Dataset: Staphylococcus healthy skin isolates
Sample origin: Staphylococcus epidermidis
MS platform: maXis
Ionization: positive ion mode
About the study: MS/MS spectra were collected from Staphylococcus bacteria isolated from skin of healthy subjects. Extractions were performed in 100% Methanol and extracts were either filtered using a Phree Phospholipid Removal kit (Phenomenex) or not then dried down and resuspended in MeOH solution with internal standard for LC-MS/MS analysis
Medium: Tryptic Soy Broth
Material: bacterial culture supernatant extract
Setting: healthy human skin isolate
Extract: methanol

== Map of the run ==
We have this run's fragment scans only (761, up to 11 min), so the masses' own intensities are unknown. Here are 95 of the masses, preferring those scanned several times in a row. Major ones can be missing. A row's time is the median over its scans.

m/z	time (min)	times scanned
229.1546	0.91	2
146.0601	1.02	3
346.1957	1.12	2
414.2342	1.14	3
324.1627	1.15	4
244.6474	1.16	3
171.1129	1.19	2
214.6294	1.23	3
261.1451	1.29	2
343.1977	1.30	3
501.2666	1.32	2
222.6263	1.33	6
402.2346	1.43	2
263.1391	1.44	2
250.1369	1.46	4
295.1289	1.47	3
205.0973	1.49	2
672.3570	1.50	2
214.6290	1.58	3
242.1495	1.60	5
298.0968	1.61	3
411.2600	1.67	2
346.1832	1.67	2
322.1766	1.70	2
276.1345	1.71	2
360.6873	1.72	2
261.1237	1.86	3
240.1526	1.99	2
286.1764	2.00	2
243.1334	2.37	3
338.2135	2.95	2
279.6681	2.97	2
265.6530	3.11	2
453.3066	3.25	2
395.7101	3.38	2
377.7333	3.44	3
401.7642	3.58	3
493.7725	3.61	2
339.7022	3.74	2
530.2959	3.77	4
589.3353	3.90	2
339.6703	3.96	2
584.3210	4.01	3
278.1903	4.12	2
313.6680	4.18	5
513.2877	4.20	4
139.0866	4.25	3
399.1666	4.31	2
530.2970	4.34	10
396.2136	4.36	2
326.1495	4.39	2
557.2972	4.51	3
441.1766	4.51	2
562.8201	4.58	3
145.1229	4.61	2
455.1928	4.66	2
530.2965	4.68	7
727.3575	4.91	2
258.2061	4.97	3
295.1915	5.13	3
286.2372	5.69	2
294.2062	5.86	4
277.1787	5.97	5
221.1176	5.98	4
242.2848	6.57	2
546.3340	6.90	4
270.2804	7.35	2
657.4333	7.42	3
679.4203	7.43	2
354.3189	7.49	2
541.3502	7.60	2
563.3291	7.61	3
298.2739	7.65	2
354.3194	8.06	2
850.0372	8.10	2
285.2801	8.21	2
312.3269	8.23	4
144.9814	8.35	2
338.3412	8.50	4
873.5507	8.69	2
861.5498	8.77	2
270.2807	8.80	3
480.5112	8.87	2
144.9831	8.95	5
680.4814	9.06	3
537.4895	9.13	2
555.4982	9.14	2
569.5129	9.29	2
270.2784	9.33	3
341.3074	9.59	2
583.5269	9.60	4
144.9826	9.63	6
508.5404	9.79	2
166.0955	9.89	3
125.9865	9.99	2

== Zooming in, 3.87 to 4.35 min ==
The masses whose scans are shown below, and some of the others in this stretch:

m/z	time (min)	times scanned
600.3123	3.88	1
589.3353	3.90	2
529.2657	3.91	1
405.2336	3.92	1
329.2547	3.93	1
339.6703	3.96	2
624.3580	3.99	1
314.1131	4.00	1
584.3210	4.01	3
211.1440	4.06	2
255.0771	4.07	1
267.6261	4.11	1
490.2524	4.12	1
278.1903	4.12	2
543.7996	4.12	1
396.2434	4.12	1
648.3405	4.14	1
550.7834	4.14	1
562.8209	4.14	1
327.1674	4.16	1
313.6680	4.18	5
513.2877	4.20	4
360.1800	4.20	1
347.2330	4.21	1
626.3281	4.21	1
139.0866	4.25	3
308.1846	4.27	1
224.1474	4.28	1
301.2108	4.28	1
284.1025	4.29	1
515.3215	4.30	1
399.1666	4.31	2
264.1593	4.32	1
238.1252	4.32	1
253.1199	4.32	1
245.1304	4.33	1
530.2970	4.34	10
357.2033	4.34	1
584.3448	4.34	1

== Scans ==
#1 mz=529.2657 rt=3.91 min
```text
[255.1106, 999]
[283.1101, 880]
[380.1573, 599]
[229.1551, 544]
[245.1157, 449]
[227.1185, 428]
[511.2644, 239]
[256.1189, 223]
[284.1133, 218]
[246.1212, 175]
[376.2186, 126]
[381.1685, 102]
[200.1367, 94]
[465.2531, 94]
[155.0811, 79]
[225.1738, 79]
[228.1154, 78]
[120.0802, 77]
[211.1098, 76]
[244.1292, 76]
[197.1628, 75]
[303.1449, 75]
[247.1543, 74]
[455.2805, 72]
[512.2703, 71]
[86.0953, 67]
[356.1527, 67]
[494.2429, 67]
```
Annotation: Ion formula probably C27H37N4O7+. This ion alone may not settle the call.
Annotated peaks: 86.0953 C5H12N+ | 120.0802 C8H10N+ | 155.0811 C7H11N2O2+ | 197.1628 C11H21N2O+ | 200.1367 C9H18N3O2+ | 227.1185 C14H15N2O+ | 228.1154 C13H14N3O+ | 229.1551 C11H21N2O3+ | 244.1292 C10H18N3O4+ | 256.1189 C12H18NO5+ | 356.1527 C20H22NO5+ | 465.2531 C26H33N4O4+

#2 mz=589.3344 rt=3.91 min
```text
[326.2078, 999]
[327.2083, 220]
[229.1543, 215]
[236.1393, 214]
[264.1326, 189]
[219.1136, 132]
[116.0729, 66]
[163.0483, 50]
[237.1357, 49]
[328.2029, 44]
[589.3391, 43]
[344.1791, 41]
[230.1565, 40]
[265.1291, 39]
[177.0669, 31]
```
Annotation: C29H45N6O7+; most likely C29H44N6O7 as [M+H]+. No structure assigned.
Annotated peaks: 219.1136 C12H15N2O2+ | 229.1543 C11H21N2O3+ | 236.1393 C12H18N3O2+ | 328.2029 C19H26N3O2+ | 344.1791 C15H26N3O6+ | 589.3391 C29H45N6O7+ (precursor)

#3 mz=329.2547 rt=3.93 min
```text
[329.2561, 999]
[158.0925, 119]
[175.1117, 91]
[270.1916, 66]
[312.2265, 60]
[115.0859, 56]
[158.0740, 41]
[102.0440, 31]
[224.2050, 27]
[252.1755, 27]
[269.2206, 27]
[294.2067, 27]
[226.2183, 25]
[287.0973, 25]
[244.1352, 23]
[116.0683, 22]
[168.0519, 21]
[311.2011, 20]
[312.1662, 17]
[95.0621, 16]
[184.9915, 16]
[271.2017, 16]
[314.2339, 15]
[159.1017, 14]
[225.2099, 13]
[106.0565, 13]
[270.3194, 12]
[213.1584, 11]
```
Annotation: Ion formula probably C16H33N4O3+.
Annotated peaks: 95.0621 C5H7N2+ | 115.0859 C5H11N2O+ | 158.0925 C6H12N3O2+ | 159.1017 C8H15O3+ | 175.1117 C12H15O+ | 213.1584 C11H21N2O2+ | 226.2183 C14H28NO+ | 269.2206 C15H29N2O2+ | 271.2017 C14H27N2O3+ | 312.2265 C16H30N3O3+ | 329.2561 C16H33N4O3+ (precursor)

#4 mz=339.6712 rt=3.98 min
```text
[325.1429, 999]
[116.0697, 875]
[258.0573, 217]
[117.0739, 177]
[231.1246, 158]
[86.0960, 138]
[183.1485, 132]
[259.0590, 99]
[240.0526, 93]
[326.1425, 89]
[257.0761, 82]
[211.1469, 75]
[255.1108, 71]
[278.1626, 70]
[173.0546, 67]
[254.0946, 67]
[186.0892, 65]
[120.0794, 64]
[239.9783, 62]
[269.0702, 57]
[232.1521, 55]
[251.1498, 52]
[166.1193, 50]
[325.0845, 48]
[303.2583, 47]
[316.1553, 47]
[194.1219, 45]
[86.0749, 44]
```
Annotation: By mass alone: 116.0697 C5H10NO2+, 86.0960 C5H12N+. No formula scored well. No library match.

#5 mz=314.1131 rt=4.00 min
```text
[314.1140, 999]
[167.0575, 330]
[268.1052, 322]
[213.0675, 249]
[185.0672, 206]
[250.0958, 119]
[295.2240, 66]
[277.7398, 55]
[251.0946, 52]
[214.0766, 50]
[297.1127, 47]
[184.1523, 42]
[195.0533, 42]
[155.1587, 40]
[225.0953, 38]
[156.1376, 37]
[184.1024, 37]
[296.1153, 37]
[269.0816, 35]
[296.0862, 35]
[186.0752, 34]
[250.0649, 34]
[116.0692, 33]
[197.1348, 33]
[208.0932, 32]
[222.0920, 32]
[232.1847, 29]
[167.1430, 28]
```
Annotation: Ion formula probably C16H16N3O4+.
Annotated peaks: 116.0692 C5H10NO2+ | 186.0752 C8H12NO4+ | 195.0533 C12H7N2O+ | 213.0675 C12H9N2O2+ | 222.0920 C15H12NO+ | 250.0958 C15H12N3O+ | 268.1052 C15H14N3O2+ | 314.1140 C16H16N3O4+ (precursor)

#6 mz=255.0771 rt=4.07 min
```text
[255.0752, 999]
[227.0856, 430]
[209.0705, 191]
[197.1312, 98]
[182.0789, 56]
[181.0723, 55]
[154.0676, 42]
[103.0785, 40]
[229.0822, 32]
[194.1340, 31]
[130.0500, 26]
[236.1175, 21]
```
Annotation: Ion formula C14H11N2O3+; adduct and structure open. A better scan would help confirm this.

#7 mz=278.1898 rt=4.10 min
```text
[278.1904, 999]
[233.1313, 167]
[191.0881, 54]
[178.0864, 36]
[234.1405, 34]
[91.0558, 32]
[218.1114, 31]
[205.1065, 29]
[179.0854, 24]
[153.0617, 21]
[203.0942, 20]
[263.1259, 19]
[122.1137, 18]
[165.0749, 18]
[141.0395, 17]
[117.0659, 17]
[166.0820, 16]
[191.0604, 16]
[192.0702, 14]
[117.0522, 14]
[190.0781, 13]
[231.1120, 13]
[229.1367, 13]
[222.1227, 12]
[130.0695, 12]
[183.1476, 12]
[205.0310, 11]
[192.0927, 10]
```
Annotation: Ion formula C20H24N+; adduct and structure open.

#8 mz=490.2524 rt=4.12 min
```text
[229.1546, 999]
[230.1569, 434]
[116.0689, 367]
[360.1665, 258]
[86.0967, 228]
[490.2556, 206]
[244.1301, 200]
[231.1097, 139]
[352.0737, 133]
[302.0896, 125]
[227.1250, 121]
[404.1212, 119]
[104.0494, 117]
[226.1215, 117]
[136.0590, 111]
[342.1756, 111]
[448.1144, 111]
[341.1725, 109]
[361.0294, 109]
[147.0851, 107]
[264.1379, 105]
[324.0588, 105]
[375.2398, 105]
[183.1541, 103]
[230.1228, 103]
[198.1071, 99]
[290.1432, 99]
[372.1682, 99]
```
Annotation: By mass alone: 116.0689 C5H10NO2+, 86.0967 C5H12N+. No formula scored well. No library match.

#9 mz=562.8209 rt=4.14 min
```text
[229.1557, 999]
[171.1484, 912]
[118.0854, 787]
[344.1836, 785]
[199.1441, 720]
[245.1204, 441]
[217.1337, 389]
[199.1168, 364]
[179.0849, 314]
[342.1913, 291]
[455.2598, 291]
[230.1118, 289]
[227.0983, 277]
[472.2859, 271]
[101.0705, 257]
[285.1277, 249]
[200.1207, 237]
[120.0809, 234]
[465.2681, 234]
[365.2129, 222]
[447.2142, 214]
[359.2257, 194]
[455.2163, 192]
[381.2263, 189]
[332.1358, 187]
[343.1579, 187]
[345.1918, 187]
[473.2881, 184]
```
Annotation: By mass alone: 118.0854 C5H12NO2+, 101.0705 C4H9N2O+. No formula scored well. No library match.

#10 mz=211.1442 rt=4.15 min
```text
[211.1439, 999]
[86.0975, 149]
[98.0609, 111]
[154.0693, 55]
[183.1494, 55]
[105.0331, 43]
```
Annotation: C11H19N2O2+; most likely C11H18N2O2 as [M+H]+. No structure assigned. Likely class: Carboxylic acids and derivatives.
Candidates for C11H18N2O2 [M+H]+, with the chance of each: 37% Cyclo(proline-leucine), CC(C)CC1NC(=O)C2CCCN2C1=O | 11% CCCCC1NC(=O)C2CCCN2C1=O | 52% none of these
Annotated peaks: 86.0975 C5H12N+ | 98.0609 C5H8NO+ | 105.0331 C7H5O+ | 183.1494 C10H19N2O+ | 211.1439 C11H19N2O2+ (precursor)

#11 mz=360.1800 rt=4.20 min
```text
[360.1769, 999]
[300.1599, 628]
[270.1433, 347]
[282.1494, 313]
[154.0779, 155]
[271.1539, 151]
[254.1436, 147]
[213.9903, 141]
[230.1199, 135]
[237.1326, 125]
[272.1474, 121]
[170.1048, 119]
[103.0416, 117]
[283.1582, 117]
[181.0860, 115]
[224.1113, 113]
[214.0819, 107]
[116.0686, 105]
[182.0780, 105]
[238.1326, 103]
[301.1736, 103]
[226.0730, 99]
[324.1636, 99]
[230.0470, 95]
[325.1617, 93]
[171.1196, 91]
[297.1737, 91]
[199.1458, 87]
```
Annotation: Ion formula probably C20H26NO5+.
Annotated peaks: 116.0686 C5H10NO2+ | 181.0860 C10H13O3+ | 199.1458 C15H19+ | 226.0730 C10H12NO5+ | 230.0470 C12H8NO4+ | 230.1199 C14H16NO2+ | 271.1539 C14H23O5+ | 272.1474 C13H22NO5+ | 282.1494 C18H20NO2+ | 300.1599 C18H22NO3+ | 360.1769 C20H26NO5+ (precursor)

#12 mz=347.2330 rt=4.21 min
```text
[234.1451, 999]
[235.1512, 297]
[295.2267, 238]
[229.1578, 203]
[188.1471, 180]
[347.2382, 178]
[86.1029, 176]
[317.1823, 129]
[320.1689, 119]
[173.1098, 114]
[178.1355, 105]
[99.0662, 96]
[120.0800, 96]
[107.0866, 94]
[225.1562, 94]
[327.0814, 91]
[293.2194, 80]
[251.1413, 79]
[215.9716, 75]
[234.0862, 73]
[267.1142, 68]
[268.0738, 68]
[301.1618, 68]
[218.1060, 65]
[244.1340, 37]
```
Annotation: Ion formula C20H31N2O3+; adduct and structure open. A better scan would help confirm this. Much of the strong signal is not assigned to this ion.

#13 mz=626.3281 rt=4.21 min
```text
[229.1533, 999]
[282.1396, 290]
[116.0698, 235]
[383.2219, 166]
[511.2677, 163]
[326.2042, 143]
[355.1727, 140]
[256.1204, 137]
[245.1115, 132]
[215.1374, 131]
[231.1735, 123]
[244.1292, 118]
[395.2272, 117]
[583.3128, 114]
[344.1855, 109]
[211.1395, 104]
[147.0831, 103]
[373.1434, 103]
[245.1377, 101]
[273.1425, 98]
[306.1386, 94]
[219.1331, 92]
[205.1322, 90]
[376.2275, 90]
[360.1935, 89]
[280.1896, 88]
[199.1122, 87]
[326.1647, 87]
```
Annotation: C31H44N7O7+; most likely C31H43N7O7 as [M+H]+. No structure assigned. Likely class: Carboxylic acids and derivatives. A better scan would help confirm this.
Annotated peaks: 116.0698 C5H10NO2+ | 199.1122 C14H15O+ | 205.1322 C12H17N2O+ | 211.1395 C6H19N4O4+ | 215.1374 C10H19N2O3+ | 229.1533 C11H21N2O3+ | 231.1735 C16H23O+ | 282.1396 C8H20N5O6+ | 306.1386 C10H20N5O6+

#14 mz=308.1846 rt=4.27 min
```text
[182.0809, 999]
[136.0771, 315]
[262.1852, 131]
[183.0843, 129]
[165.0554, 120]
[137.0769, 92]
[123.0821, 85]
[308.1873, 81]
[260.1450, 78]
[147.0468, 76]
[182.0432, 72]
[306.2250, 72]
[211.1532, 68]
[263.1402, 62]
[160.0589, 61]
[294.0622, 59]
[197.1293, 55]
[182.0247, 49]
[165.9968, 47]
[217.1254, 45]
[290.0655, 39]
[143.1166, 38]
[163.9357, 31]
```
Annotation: Tentatively Tyr-C8:0, CCCCCCCC(=O)NC(Cc1ccc(O)cc1)C(=O)O or a related isomer (C17H25NO4, [M+H]+). A better scan would help confirm this.
Candidates for C17H25NO4 [M+H]+, with the chance of each: 44% Tyr-C8:0, CCCCCCCC(=O)NC(Cc1ccc(O)cc1)C(=O)O | 56% none of these
Annotated peaks: 123.0821 C8H11O+ | 136.0771 C8H10NO+ | 160.0589 C6H10NO4+ | 165.0554 C9H9O3+ | 182.0432 C8H8NO4+ | 182.0809 C9H12NO3+ | 308.1873 C17H26NO4+ (precursor)

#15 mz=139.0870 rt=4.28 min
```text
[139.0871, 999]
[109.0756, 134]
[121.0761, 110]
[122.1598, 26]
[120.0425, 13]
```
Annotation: C7H11N2O+; most likely C7H10N2O as [M+H]+. No structure assigned.
Annotated peaks: 109.0756 C6H9N2+ | 121.0761 C7H9N2+ | 139.0871 C7H11N2O+ (precursor)

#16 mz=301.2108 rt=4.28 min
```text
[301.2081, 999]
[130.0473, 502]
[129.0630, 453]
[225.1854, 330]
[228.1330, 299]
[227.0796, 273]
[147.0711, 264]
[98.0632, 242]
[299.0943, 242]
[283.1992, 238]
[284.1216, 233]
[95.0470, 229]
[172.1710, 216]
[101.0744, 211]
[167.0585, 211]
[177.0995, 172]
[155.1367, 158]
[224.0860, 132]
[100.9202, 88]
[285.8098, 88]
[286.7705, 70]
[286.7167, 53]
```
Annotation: Ion formula probably C15H29N2O4+. Much of the strong signal is not assigned to this ion.

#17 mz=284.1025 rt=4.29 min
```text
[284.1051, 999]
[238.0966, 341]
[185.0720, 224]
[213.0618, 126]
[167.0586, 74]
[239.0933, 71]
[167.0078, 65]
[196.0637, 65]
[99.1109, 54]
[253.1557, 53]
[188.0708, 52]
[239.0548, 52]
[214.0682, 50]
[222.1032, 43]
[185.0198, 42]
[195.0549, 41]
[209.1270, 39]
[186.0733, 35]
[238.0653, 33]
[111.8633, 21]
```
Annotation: C15H14N3O3+; most likely C15H13N3O3 as [M+H]+. No structure assigned.
Candidates for C15H13N3O3 [M+H]+, with the chance of each: 17% 2-(9H-pyrido[3,4-b]indole-3-carbonylamino)propanoic acid, CC(NC(=O)c1cc2c(cn1)[nH]c1ccccc12)C(=O)O | 83% none of these
Annotated peaks: 167.0586 C11H7N2+ | 185.0720 C11H9N2O+ | 188.0708 C11H10NO2+ | 195.0549 C12H7N2O+ | 222.1032 C14H12N3+ | 238.0966 C14H12N3O+ | 284.1051 C15H14N3O3+ (precursor)

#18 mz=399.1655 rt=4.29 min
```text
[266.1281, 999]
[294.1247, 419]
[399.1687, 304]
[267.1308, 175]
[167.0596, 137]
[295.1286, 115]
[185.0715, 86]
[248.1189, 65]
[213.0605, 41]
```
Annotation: C20H23N4O5+; most likely C20H22N4O5 as [M+H]+. No structure assigned.
Candidates for C20H22N4O5 [M+H]+, with the chance of each: 22% CC(C)C(NC(=O)c1cc2c(cn1)[nH]c1ccccc12)C(=O)NC(CO)C(=O)O (in silico) | 78% none of these
Annotated peaks: 167.0596 C11H7N2+ | 185.0715 C11H9N2O+ | 213.0605 C7H9N4O4+ | 248.1189 C16H14N3+ | 266.1281 C16H16N3O+ | 294.1247 C17H16N3O2+ | 399.1687 C20H23N4O5+ (precursor)

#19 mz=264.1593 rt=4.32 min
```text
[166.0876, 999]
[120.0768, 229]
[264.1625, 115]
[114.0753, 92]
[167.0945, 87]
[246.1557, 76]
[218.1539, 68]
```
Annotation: [M+H]+ of C15H21NO3; best candidate, uncertain: Phe-C6:0, CCCCCC(=O)NC(Cc1ccccc1)C(=O)O.
Candidates for C15H21NO3 [M+H]+, with the chance of each: 64% Phe-C6:0, CCCCCC(=O)NC(Cc1ccccc1)C(=O)O | 7% 2-(4-methylpentanoylamino)-3-phenylpropanoic acid, CC(C)CCC(=O)NC(Cc1ccccc1)C(=O)O | 29% none of these
Annotated peaks: 166.0876 C9H12NO2+ | 218.1539 C14H20NO+

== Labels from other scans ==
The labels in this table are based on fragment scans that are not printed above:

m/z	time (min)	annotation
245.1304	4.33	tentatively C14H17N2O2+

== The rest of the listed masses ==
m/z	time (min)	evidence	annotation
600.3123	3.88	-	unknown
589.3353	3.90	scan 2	probably C29H44N6O7 [M+H]+
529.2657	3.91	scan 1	tentatively C27H37N4O7+
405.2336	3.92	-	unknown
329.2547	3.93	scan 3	tentatively C16H33N4O3+
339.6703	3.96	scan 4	unknown
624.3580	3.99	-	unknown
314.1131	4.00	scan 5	tentatively C16H16N3O4+
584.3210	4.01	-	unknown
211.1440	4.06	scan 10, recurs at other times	probably C11H18N2O2 [M+H]+ (perhaps background, or a peak's tail)
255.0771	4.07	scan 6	probably C14H11N2O3+
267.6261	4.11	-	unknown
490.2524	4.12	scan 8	unknown
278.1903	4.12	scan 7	probably C20H24N+
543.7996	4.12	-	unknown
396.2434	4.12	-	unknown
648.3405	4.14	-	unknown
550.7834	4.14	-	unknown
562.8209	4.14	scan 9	unknown
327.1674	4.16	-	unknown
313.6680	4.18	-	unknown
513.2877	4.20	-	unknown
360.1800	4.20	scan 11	tentatively C20H26NO5+
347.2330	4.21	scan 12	probably C20H31N2O3+ (the spectrum may be mixed)
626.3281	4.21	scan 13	probably C31H43N7O7 [M+H]+
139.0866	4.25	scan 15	probably C7H10N2O [M+H]+
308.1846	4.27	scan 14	tentatively Tyr-C8:0 or an isomer, C17H25NO4 [M+H]+
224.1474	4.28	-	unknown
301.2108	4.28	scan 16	tentatively C15H29N2O4+ (the spectrum may be mixed)
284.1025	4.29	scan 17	probably C15H13N3O3 [M+H]+
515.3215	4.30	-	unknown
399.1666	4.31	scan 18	probably C20H22N4O5 [M+H]+
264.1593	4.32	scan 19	tentatively Phe-C6:0, C15H21NO3 [M+H]+
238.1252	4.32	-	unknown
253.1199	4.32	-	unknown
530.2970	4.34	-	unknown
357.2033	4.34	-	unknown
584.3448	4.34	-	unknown